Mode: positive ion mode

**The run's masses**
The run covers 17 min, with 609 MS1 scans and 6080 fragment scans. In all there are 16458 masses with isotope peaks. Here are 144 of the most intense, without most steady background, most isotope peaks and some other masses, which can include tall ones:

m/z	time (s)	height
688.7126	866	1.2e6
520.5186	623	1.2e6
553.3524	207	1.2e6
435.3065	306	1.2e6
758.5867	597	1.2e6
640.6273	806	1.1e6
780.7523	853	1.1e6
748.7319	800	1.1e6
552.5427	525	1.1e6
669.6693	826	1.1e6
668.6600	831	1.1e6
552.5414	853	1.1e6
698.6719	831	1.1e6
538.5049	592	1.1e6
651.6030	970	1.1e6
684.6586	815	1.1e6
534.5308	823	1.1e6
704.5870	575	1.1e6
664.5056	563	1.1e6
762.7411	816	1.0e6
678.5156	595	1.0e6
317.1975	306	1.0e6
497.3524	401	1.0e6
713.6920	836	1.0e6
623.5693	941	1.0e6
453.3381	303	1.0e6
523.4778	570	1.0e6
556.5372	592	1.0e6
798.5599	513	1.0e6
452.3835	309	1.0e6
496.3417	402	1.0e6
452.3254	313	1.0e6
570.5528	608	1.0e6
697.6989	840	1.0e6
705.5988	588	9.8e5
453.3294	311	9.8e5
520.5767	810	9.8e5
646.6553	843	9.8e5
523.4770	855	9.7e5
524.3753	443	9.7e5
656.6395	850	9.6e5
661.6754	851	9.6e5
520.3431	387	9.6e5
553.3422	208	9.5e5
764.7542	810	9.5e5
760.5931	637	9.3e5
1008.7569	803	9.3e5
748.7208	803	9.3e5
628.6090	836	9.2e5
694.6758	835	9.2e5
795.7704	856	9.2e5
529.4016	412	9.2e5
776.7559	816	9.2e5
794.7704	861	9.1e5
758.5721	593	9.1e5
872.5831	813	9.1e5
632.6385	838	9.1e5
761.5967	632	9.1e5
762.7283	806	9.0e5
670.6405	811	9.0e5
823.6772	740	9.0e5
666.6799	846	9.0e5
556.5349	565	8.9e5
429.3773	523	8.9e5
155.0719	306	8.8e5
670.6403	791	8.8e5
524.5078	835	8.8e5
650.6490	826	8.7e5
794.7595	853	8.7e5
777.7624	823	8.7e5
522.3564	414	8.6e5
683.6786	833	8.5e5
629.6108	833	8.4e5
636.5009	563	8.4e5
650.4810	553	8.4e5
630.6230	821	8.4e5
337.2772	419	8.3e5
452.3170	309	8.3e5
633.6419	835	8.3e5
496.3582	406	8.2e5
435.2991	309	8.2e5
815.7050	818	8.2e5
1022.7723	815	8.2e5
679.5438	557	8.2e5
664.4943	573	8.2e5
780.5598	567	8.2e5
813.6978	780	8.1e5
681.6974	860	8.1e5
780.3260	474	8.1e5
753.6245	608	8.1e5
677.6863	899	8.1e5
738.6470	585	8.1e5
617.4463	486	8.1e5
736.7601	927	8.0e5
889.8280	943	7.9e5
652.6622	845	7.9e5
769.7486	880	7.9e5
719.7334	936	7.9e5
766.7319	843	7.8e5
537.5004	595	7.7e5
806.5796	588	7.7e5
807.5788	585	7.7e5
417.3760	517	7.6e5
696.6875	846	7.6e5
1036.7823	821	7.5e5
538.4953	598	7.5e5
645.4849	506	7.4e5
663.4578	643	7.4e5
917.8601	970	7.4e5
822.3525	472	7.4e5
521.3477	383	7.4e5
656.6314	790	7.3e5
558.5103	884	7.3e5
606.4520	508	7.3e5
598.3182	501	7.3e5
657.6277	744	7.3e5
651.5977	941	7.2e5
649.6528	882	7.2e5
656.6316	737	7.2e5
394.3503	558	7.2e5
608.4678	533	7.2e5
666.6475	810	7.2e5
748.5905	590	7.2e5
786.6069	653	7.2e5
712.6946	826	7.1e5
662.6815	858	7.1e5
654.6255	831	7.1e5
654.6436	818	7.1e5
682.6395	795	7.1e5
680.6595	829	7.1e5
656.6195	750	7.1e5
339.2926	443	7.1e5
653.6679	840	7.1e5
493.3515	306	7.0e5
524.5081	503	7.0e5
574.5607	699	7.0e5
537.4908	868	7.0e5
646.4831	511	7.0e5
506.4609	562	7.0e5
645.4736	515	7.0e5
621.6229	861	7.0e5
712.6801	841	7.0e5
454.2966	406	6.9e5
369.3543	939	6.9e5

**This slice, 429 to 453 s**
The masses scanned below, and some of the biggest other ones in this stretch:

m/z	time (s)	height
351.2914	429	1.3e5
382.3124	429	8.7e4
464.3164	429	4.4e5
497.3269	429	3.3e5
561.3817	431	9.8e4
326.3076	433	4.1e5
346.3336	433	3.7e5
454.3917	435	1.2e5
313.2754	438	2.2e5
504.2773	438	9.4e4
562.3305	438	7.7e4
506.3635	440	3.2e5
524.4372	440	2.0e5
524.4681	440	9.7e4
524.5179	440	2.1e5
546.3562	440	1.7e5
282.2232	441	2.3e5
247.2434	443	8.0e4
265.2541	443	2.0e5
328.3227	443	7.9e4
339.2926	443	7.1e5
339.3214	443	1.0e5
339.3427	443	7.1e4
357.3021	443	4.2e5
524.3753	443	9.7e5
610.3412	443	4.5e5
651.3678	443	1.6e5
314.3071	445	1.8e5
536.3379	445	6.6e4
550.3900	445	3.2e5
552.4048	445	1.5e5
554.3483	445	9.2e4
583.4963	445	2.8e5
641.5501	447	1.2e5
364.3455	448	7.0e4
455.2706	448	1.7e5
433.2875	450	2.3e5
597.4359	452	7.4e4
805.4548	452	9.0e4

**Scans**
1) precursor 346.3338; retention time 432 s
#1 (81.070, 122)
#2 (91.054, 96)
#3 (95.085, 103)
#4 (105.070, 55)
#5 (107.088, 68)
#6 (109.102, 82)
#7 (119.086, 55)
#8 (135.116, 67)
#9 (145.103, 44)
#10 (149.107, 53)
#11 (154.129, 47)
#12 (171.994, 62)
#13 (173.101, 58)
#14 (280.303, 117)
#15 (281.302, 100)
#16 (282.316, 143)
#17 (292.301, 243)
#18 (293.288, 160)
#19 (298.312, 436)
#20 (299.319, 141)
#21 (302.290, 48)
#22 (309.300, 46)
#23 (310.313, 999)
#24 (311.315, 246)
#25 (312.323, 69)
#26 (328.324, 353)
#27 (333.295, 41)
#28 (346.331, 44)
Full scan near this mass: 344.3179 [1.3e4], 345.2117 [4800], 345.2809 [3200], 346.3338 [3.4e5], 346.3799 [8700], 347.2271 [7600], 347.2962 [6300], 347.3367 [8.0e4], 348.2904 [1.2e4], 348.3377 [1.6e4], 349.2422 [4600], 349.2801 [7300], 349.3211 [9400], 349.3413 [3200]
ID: Ion C20H44NO3+, likely [M+H]+ of C20H43NO3; structure open. (p = 0.94).
Assigned peaks: 81.070 C6H9+ | 91.054 C7H7+ | 95.085 C7H11+ | 105.070 C8H9+ | 109.102 C8H13+ | 119.086 C9H11+ | 282.316 C19H40N+ (loss of CH2O2 + H2O) | 292.301 C20H38N+ (loss of 3 H2O) | 298.312 C19H40NO+ (loss of CH4O2) | 310.313 C20H40NO+ (loss of 2 H2O) | 328.324 C20H42NO2+ (loss of H2O) | 346.331 C20H44NO3+ precursor

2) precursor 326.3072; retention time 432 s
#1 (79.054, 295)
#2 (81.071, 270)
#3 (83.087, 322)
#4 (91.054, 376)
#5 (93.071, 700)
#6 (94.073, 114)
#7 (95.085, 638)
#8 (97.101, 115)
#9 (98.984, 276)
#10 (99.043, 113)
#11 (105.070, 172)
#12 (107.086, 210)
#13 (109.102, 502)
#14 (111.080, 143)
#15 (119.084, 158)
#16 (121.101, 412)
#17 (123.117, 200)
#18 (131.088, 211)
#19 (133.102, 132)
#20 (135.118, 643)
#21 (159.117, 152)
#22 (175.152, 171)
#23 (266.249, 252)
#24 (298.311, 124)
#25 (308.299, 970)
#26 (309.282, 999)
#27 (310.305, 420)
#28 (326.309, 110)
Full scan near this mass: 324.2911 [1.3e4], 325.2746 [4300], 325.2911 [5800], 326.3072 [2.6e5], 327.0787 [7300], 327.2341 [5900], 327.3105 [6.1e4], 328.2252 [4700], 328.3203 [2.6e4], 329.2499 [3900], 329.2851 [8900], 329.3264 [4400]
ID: A weak lead: NAE 18:1, C20H39NO2, [M+H]+. (p = 0.54).
Assigned peaks: 79.054 C6H7+ | 81.071 C6H9+ | 83.087 C6H11+ | 91.054 C7H7+ | 93.071 C7H9+ | 95.085 C7H11+ | 97.101 C7H13+ | 105.070 C8H9+ | 107.086 C8H11+ | 109.102 C8H13+ | 111.080 C7H11O+ | 121.101 C9H13+ | 123.117 C9H15+ | 133.102 C10H13+ | 135.118 C10H15+ | 159.117 C12H15+ | 266.249 C17H32NO+ (loss of C3H8O) | 298.311 C19H40NO+ (loss of CO) | 309.282 C20H37O2+ (loss of NH3) | 326.309 C20H40NO2+ precursor

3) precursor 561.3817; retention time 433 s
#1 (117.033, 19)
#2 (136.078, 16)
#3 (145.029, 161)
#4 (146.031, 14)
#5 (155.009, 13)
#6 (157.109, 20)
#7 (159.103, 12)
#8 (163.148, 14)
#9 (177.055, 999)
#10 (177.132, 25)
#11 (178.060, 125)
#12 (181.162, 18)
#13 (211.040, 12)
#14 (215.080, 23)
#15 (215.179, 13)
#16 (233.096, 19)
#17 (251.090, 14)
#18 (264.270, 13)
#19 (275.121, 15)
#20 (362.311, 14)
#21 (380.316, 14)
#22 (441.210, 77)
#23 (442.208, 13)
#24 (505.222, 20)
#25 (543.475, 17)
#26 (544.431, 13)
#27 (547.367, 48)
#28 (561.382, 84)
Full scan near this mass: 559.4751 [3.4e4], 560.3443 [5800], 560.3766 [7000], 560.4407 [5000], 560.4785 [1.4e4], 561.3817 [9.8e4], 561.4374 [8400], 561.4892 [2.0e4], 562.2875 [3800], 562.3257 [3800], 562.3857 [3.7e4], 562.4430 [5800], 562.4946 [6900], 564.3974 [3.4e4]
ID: [M+H]+ of C33H52O7; best candidate, uncertain: COc1cc(C=CC(=O)OCC2COC(=O)CCCCCCCCCCCCCCCCCCCO2)ccc1O. (p = 0.51).
Assigned peaks: 145.029 C9H5O2+ | 177.055 C10H9O3+ | 547.367 C32H51O7+ (loss of CH2) | 561.382 C33H53O7+ precursor
Possible structures for C33H52O7 [M+H]+ (probability): COc1cc(C=CC(=O)OCC2COC(=O)CCCCCCCCCCCCCCCCCCCO2)ccc1O, p=0.51 | not listed, p=0.49

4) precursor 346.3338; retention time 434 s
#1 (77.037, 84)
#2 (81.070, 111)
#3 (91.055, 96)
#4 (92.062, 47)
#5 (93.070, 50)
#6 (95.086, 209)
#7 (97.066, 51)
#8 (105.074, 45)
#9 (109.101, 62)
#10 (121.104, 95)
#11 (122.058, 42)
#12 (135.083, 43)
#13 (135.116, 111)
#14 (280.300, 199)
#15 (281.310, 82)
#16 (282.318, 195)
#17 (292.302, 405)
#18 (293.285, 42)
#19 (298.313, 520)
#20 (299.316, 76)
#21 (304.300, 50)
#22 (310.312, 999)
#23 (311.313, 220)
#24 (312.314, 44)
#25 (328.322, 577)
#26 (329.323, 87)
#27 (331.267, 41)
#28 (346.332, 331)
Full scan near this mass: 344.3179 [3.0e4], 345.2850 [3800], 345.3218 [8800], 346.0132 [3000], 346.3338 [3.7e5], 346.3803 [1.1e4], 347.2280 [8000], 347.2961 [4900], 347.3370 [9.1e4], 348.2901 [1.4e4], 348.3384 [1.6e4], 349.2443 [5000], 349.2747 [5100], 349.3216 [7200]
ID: Ion C20H44NO3+, likely [M+H]+ of C20H43NO3; structure open. (p = 0.95).
Assigned peaks: 81.070 C6H9+ | 91.055 C7H7+ | 93.070 C7H9+ | 95.086 C7H11+ | 97.066 C6H9O+ | 109.101 C8H13+ | 280.300 C19H38N+ | 282.318 C19H40N+ (loss of CH2O2 + H2O) | 292.302 C20H38N+ (loss of 3 H2O) | 293.285 C20H37O+ (loss of 2 H2O + NH3) | 298.313 C19H40NO+ (loss of CH4O2) | 310.312 C20H40NO+ (loss of 2 H2O) | 328.322 C20H42NO2+ (loss of H2O) | 346.332 C20H44NO3+ precursor

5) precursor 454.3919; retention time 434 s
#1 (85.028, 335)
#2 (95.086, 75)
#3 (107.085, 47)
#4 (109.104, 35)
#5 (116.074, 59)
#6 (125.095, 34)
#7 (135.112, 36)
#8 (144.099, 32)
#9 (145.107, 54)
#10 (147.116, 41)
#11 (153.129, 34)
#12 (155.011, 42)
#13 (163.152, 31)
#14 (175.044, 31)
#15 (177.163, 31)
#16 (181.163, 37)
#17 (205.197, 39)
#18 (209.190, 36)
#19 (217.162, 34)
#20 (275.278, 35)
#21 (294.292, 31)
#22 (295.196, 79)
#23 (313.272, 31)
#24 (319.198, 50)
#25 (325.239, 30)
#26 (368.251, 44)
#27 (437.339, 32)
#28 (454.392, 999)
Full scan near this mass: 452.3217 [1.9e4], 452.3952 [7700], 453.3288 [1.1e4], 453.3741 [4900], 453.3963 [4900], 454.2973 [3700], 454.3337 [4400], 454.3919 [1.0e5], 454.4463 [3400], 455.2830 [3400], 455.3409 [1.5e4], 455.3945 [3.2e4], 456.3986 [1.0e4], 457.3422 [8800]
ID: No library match. Candidate ion formulas, none certain: C27H52NO4+, score 0.40. By mass alone: 153.129 C10H17O+, 95.086 C7H11+.

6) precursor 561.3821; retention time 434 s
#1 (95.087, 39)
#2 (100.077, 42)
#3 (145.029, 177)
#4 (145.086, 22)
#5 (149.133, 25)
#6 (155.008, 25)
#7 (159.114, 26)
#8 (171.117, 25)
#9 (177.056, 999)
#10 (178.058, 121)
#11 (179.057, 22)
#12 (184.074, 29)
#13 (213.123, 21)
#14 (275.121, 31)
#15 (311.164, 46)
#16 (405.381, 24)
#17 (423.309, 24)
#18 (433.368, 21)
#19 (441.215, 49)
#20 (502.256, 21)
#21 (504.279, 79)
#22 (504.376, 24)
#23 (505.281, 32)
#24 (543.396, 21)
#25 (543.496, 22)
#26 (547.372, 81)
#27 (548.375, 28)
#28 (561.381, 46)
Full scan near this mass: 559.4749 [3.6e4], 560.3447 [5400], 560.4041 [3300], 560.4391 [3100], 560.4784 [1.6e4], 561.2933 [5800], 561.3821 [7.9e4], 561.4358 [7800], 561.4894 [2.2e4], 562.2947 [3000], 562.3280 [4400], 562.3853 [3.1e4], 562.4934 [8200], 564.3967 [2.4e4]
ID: Ion C33H53O7+, likely [M+H]+ of C33H52O7; structure open. (p = 0.78).
Assigned peaks: 145.029 C9H5O2+ | 177.056 C10H9O3+ | 561.381 C33H53O7+ precursor
Possible structures for C33H52O7 [M+H]+ (probability): COc1cc(C=CC(=O)OCC2COC(=O)CCCCCCCCCCCCCCCCCCCO2)ccc1O, p=0.53 | not listed, p=0.47

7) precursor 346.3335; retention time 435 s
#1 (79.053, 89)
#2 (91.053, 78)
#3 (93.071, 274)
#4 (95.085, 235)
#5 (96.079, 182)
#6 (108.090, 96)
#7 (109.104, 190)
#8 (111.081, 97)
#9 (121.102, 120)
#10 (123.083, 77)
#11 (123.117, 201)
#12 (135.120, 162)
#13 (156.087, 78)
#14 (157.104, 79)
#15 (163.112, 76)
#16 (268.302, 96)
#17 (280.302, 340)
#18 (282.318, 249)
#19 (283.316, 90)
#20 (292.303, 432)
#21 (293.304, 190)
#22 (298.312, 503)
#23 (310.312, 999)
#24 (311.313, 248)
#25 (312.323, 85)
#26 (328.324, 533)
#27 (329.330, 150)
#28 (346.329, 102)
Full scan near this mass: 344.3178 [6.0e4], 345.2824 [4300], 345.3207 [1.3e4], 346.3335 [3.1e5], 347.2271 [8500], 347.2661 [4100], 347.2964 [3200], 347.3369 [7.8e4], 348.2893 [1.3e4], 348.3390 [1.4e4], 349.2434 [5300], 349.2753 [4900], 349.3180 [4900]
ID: Ion C20H44NO3+, likely [M+H]+ of C20H43NO3; structure open. (p = 0.93).
Assigned peaks: 93.071 C7H9+ | 95.085 C7H11+ | 111.081 C7H11O+ | 121.102 C9H13+ | 123.117 C9H15+ | 268.302 C18H38N+ (loss of C2H6O3) | 280.302 C19H38N+ | 282.318 C19H40N+ (loss of CH2O2 + H2O) | 298.312 C19H40NO+ (loss of CH4O2) | 310.312 C20H40NO+ (loss of 2 H2O) | 328.324 C20H42NO2+ (loss of H2O) | 346.329 C20H44NO3+ precursor

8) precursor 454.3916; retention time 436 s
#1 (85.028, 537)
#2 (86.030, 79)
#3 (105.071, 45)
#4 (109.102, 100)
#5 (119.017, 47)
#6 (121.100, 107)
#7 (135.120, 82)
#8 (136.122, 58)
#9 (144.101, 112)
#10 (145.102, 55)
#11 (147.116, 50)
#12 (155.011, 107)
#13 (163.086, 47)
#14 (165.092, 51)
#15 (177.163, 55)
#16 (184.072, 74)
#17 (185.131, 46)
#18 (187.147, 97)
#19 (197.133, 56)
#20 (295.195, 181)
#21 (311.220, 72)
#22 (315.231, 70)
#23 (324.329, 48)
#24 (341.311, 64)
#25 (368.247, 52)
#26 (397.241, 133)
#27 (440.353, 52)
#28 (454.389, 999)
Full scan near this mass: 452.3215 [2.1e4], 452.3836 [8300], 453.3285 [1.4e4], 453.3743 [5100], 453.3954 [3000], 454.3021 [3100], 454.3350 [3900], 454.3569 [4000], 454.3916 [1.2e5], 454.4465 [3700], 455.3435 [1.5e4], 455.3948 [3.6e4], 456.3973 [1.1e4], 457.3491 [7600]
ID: Best ion formula, uncertain: C27H52NO4+.

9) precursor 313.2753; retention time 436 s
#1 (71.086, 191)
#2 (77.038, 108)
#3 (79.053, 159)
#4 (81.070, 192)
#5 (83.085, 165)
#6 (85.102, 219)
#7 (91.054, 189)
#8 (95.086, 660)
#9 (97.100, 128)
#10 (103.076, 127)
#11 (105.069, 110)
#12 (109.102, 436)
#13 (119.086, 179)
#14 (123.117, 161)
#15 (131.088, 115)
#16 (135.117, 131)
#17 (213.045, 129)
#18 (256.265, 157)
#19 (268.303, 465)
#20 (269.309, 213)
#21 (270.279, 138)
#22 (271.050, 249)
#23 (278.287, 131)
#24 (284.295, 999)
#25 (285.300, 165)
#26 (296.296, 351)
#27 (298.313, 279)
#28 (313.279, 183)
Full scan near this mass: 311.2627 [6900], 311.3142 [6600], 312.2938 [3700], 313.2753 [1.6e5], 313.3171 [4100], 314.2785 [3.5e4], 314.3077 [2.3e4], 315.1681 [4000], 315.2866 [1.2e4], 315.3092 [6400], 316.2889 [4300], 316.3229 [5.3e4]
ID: Ion formula C19H37O3+; adduct and structure open. A better scan would help confirm this. Much of the strong signal is not assigned to this ion.

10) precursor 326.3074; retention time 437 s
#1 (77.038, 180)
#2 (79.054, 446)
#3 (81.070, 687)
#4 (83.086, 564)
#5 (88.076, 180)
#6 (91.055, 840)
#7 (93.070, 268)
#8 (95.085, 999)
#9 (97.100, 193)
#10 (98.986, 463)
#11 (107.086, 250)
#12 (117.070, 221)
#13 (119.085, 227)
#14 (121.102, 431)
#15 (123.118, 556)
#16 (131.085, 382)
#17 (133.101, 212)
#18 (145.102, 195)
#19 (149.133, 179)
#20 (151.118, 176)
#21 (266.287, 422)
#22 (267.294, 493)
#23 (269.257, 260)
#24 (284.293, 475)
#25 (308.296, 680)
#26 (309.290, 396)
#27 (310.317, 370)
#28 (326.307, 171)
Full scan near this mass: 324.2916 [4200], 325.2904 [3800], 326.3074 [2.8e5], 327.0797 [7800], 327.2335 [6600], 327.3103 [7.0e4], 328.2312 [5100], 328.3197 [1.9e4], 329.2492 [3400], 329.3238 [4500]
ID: Ion C20H40NO2+, likely [M+H]+ of C20H39NO2; structure open. (p = 0.84).
Assigned peaks: 77.038 C6H5+ | 79.054 C6H7+ | 81.070 C6H9+ | 83.086 C6H11+ | 88.076 C4H10NO+ | 91.055 C7H7+ | 93.070 C7H9+ | 95.085 C7H11+ | 107.086 C8H11+ | 117.070 C9H9+ | 119.085 C9H11+ | 121.102 C9H13+ | 123.118 C9H15+ | 131.085 C10H11+ | 133.101 C10H13+ | 145.102 C11H13+ | 149.133 C11H17+ | 266.287 C18H36N+ (loss of C2H4O2) | 308.296 C20H38NO+ (loss of H2O) | 326.307 C20H40NO2+ precursor

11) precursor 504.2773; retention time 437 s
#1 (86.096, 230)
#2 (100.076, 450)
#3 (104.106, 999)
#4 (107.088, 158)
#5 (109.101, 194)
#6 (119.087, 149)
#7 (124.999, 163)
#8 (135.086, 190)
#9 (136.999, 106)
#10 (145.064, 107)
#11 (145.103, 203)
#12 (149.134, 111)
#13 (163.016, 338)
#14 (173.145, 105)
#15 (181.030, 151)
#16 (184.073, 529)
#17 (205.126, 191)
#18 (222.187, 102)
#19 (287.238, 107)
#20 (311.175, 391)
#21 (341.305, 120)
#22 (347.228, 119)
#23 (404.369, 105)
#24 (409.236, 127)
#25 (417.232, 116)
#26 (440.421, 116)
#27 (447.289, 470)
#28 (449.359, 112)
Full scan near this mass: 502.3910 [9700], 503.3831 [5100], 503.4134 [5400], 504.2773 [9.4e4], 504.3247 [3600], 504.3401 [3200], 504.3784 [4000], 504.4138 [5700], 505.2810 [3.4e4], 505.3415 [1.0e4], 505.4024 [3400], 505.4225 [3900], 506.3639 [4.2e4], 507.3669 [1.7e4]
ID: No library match. No confident formula. By mass alone: 149.134 C11H17+, 119.087 C9H11+, 109.101 C8H13+, 104.106 C5H14NO+, 86.096 C5H12N+. Possible markers: 104.106 (choline).

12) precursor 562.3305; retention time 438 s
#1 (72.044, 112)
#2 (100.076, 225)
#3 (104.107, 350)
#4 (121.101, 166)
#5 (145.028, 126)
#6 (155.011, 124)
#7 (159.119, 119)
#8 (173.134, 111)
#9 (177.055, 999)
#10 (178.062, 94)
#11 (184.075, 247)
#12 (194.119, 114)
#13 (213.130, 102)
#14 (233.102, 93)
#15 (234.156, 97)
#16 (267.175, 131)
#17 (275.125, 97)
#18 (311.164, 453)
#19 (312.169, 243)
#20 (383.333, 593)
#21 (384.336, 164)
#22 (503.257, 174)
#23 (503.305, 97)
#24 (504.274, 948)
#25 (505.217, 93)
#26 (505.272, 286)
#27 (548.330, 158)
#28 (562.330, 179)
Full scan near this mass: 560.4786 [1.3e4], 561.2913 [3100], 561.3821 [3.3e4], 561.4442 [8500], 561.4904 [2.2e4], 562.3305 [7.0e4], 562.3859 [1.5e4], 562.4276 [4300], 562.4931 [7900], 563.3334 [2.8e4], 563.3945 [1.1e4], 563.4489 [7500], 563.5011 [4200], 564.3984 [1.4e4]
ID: Probably LPC 18:0, C26H54NO7P, as [M+K]+. This ion alone may not settle the call. (p = 0.81).
Assigned peaks: 72.044 C3H6NO+ | 100.076 C5H10NO+ | 104.107 C5H14NO+ | 121.101 C9H13+ | 145.028 C9H5O2+ | 173.134 C13H17+ | 177.055 C10H9O3+ | 194.119 C11H16NO2+ | 267.175 C19H23O+ | 503.257 C23H45KO7P+ (loss of C3H9N) | 505.272 C23H47KO7P+ (loss of C3H7N) | 562.330 C26H54KNO7P+ precursor

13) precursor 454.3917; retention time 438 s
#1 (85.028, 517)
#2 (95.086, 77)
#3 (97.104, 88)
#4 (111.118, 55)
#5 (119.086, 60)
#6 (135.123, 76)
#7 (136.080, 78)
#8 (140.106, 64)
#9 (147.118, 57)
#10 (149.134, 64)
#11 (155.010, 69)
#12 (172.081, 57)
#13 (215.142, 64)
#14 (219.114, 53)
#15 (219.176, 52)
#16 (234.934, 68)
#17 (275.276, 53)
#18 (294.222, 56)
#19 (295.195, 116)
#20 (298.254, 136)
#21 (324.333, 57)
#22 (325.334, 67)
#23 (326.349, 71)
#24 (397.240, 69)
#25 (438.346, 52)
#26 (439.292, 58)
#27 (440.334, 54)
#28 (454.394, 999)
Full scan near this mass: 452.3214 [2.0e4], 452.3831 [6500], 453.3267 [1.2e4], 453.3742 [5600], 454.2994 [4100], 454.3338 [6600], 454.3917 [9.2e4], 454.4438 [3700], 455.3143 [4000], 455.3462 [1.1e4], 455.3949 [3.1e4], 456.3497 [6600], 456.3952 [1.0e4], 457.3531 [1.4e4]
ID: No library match. Candidate ion formulas, none certain: C27H52NO4+, score 0.19. By mass alone: 147.118 C11H15+, 119.086 C9H11+, 111.118 C8H15+, 95.086 C7H11+, 85.028 C4H5O2+.

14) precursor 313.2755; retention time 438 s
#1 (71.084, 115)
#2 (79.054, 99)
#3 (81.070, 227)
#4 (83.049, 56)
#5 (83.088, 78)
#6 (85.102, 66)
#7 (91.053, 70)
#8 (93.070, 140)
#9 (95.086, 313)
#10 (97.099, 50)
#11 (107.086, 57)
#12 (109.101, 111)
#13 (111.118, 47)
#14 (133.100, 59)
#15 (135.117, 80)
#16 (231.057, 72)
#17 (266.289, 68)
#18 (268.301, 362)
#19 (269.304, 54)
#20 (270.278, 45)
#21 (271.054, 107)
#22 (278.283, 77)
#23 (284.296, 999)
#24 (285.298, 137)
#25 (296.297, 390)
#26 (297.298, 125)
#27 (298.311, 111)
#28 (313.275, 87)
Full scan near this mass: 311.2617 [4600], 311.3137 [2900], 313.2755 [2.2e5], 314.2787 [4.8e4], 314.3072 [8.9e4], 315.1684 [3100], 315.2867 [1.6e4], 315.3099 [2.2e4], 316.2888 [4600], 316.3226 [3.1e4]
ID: Ion formula C19H37O3+; adduct and structure open. A better scan would help confirm this. Much of the strong signal is not assigned to this ion.

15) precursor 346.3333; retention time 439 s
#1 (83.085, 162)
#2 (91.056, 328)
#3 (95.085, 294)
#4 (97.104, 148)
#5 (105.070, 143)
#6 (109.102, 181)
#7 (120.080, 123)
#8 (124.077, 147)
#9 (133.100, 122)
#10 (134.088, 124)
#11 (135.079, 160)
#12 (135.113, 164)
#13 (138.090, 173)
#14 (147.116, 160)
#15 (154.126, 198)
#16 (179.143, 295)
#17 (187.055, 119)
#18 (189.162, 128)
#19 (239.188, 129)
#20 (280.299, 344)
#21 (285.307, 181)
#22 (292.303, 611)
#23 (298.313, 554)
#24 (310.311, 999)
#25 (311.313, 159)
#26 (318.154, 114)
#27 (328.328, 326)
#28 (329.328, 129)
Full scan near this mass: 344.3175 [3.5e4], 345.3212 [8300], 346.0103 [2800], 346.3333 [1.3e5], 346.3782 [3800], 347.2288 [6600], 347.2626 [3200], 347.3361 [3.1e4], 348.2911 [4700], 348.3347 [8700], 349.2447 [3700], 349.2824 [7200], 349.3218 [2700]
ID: Best ion formula, uncertain: C20H44NO3+. (p = 0.55).
Assigned peaks: 83.085 C6H11+ | 95.085 C7H11+ | 105.070 C8H9+ | 109.102 C8H13+ | 179.143 C12H19O+ | 280.299 C19H38N+ | 292.303 C20H38N+ (loss of 3 H2O) | 298.313 C19H40NO+ (loss of CH4O2) | 310.311 C20H40NO+ (loss of 2 H2O)

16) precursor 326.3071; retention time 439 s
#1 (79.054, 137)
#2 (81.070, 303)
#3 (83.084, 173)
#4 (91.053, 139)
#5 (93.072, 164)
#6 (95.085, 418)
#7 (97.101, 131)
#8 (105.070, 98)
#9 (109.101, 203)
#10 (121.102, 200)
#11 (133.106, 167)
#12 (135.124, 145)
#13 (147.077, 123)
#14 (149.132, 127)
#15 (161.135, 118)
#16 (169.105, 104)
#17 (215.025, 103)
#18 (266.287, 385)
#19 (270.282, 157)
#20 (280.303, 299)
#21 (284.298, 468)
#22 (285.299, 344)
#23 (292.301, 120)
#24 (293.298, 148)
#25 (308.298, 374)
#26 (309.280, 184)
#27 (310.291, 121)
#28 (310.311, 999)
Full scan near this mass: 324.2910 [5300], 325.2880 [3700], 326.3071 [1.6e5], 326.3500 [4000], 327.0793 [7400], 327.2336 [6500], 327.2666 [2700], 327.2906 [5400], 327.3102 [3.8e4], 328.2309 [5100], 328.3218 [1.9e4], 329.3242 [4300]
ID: Ion C20H40NO2+, likely [M+H]+ of C20H39NO2; structure open.

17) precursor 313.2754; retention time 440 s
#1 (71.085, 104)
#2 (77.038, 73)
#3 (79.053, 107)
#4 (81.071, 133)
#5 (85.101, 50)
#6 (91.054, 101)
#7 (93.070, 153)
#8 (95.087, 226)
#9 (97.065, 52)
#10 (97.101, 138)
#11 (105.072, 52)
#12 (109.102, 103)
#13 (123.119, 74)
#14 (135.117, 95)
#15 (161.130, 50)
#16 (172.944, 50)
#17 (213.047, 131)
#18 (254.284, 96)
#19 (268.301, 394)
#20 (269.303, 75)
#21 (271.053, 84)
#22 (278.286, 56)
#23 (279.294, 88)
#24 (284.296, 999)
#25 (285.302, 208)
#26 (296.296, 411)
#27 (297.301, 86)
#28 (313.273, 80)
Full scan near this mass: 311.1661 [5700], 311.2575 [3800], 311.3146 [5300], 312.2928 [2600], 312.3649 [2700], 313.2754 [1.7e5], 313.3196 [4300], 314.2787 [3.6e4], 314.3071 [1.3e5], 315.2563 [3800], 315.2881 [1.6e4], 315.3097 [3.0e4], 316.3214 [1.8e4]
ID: Best ion formula, uncertain: C19H37O3+. The call may need more than this one scan. Much of the strong signal is not assigned to this ion.

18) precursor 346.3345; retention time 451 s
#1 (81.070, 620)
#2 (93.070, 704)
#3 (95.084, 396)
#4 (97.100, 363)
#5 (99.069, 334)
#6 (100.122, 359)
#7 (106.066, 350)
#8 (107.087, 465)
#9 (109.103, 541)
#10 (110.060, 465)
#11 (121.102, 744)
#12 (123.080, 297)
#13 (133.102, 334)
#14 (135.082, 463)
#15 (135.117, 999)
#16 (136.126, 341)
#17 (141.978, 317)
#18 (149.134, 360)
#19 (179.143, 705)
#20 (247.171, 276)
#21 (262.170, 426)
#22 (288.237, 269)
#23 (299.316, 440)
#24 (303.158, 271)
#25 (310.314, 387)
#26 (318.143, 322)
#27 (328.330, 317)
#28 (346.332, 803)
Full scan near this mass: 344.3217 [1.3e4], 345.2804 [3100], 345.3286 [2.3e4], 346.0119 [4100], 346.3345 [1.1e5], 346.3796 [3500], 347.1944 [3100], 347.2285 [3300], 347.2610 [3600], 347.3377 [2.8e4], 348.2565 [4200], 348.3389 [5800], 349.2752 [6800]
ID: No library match. Candidate ion formulas, none certain: C20H44NO3+, score 0.47. By mass alone: 135.117 C10H15+, 135.082 C9H11O+, 133.102 C10H13+, 121.102 C9H13+, 106.066 C7H8N+, 93.070 C7H9+, 81.070 C6H9+.

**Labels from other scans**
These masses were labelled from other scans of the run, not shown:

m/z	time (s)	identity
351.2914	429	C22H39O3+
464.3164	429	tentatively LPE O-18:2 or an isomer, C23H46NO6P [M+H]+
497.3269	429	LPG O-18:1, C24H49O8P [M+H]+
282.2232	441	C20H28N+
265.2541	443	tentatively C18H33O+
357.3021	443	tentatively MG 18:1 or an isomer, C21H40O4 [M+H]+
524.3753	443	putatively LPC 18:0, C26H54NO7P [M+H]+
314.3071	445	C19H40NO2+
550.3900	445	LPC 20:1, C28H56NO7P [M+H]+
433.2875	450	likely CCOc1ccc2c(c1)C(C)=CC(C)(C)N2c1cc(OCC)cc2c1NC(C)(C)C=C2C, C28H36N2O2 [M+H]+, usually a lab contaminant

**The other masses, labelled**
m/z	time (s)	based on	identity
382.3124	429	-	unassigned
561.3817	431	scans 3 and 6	tentatively COc1cc(C=CC(=O)OCC2COC(=O)CCCCCCCCCCCCCCCCCCCO2)ccc1O, C33H52O7 [M+H]+
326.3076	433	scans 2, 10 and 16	tentatively NAE 18:1, C20H39NO2 [M+H]+
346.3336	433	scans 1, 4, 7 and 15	probably C20H43NO3 [M+H]+
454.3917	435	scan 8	tentatively C27H52NO4+
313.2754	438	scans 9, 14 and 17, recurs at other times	probably C19H37O3+ (the spectrum may be mixed) (perhaps background, or a peak's tail)
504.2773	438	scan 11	unassigned
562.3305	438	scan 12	likely LPC 18:0, C26H54NO7P [M+K]+
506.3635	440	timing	probably [M+H-H2O]+ of the molecule that gives 524.3753 (putatively LPC 18:0)
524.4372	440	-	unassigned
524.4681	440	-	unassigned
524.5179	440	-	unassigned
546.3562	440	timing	probably [M+Na]+ of the molecule that gives 562.3305 (likely LPC 18:0)
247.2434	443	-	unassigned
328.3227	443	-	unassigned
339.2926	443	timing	probably [M+H-H2O]+ of the molecule that gives 357.3021 (tentatively MG 18:1 or an isomer)
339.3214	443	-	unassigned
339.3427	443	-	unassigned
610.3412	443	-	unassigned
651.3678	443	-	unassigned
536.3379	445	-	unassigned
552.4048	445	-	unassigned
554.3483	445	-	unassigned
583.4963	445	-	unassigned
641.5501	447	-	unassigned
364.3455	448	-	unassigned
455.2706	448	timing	probably [M+Na]+ of the molecule that gives 433.2875 (C28H36N2O2), usually a lab contaminant
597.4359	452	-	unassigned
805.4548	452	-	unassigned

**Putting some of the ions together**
- At 438 s, 2 masses probably come from one molecule, likely LPC 18:0 (C26H54NO7P): 562.3305 [M+K]+ and 546.3562 [M+Na]+.
- At 443 s, 2 masses probably come from one molecule, putatively LPC 18:0 (C26H54NO7P): 524.3753 [M+H]+ and 506.3635 [M+H-H2O]+.
- At 443 s, 2 masses probably come from one molecule, tentatively MG 18:1 or an isomer (C21H40O4): 357.3021 [M+H]+ and 339.2926 [M+H-H2O]+.
- At 450 s, 2 masses probably come from one molecule, likely CCOc1ccc2c(c1)C(C)=CC(C)(C)N2c1cc(OCC)cc2c1NC(C)(C)C=C2C (C28H36N2O2), usually a lab contaminant: 433.2875 [M+H]+ and 455.2706 [M+Na]+.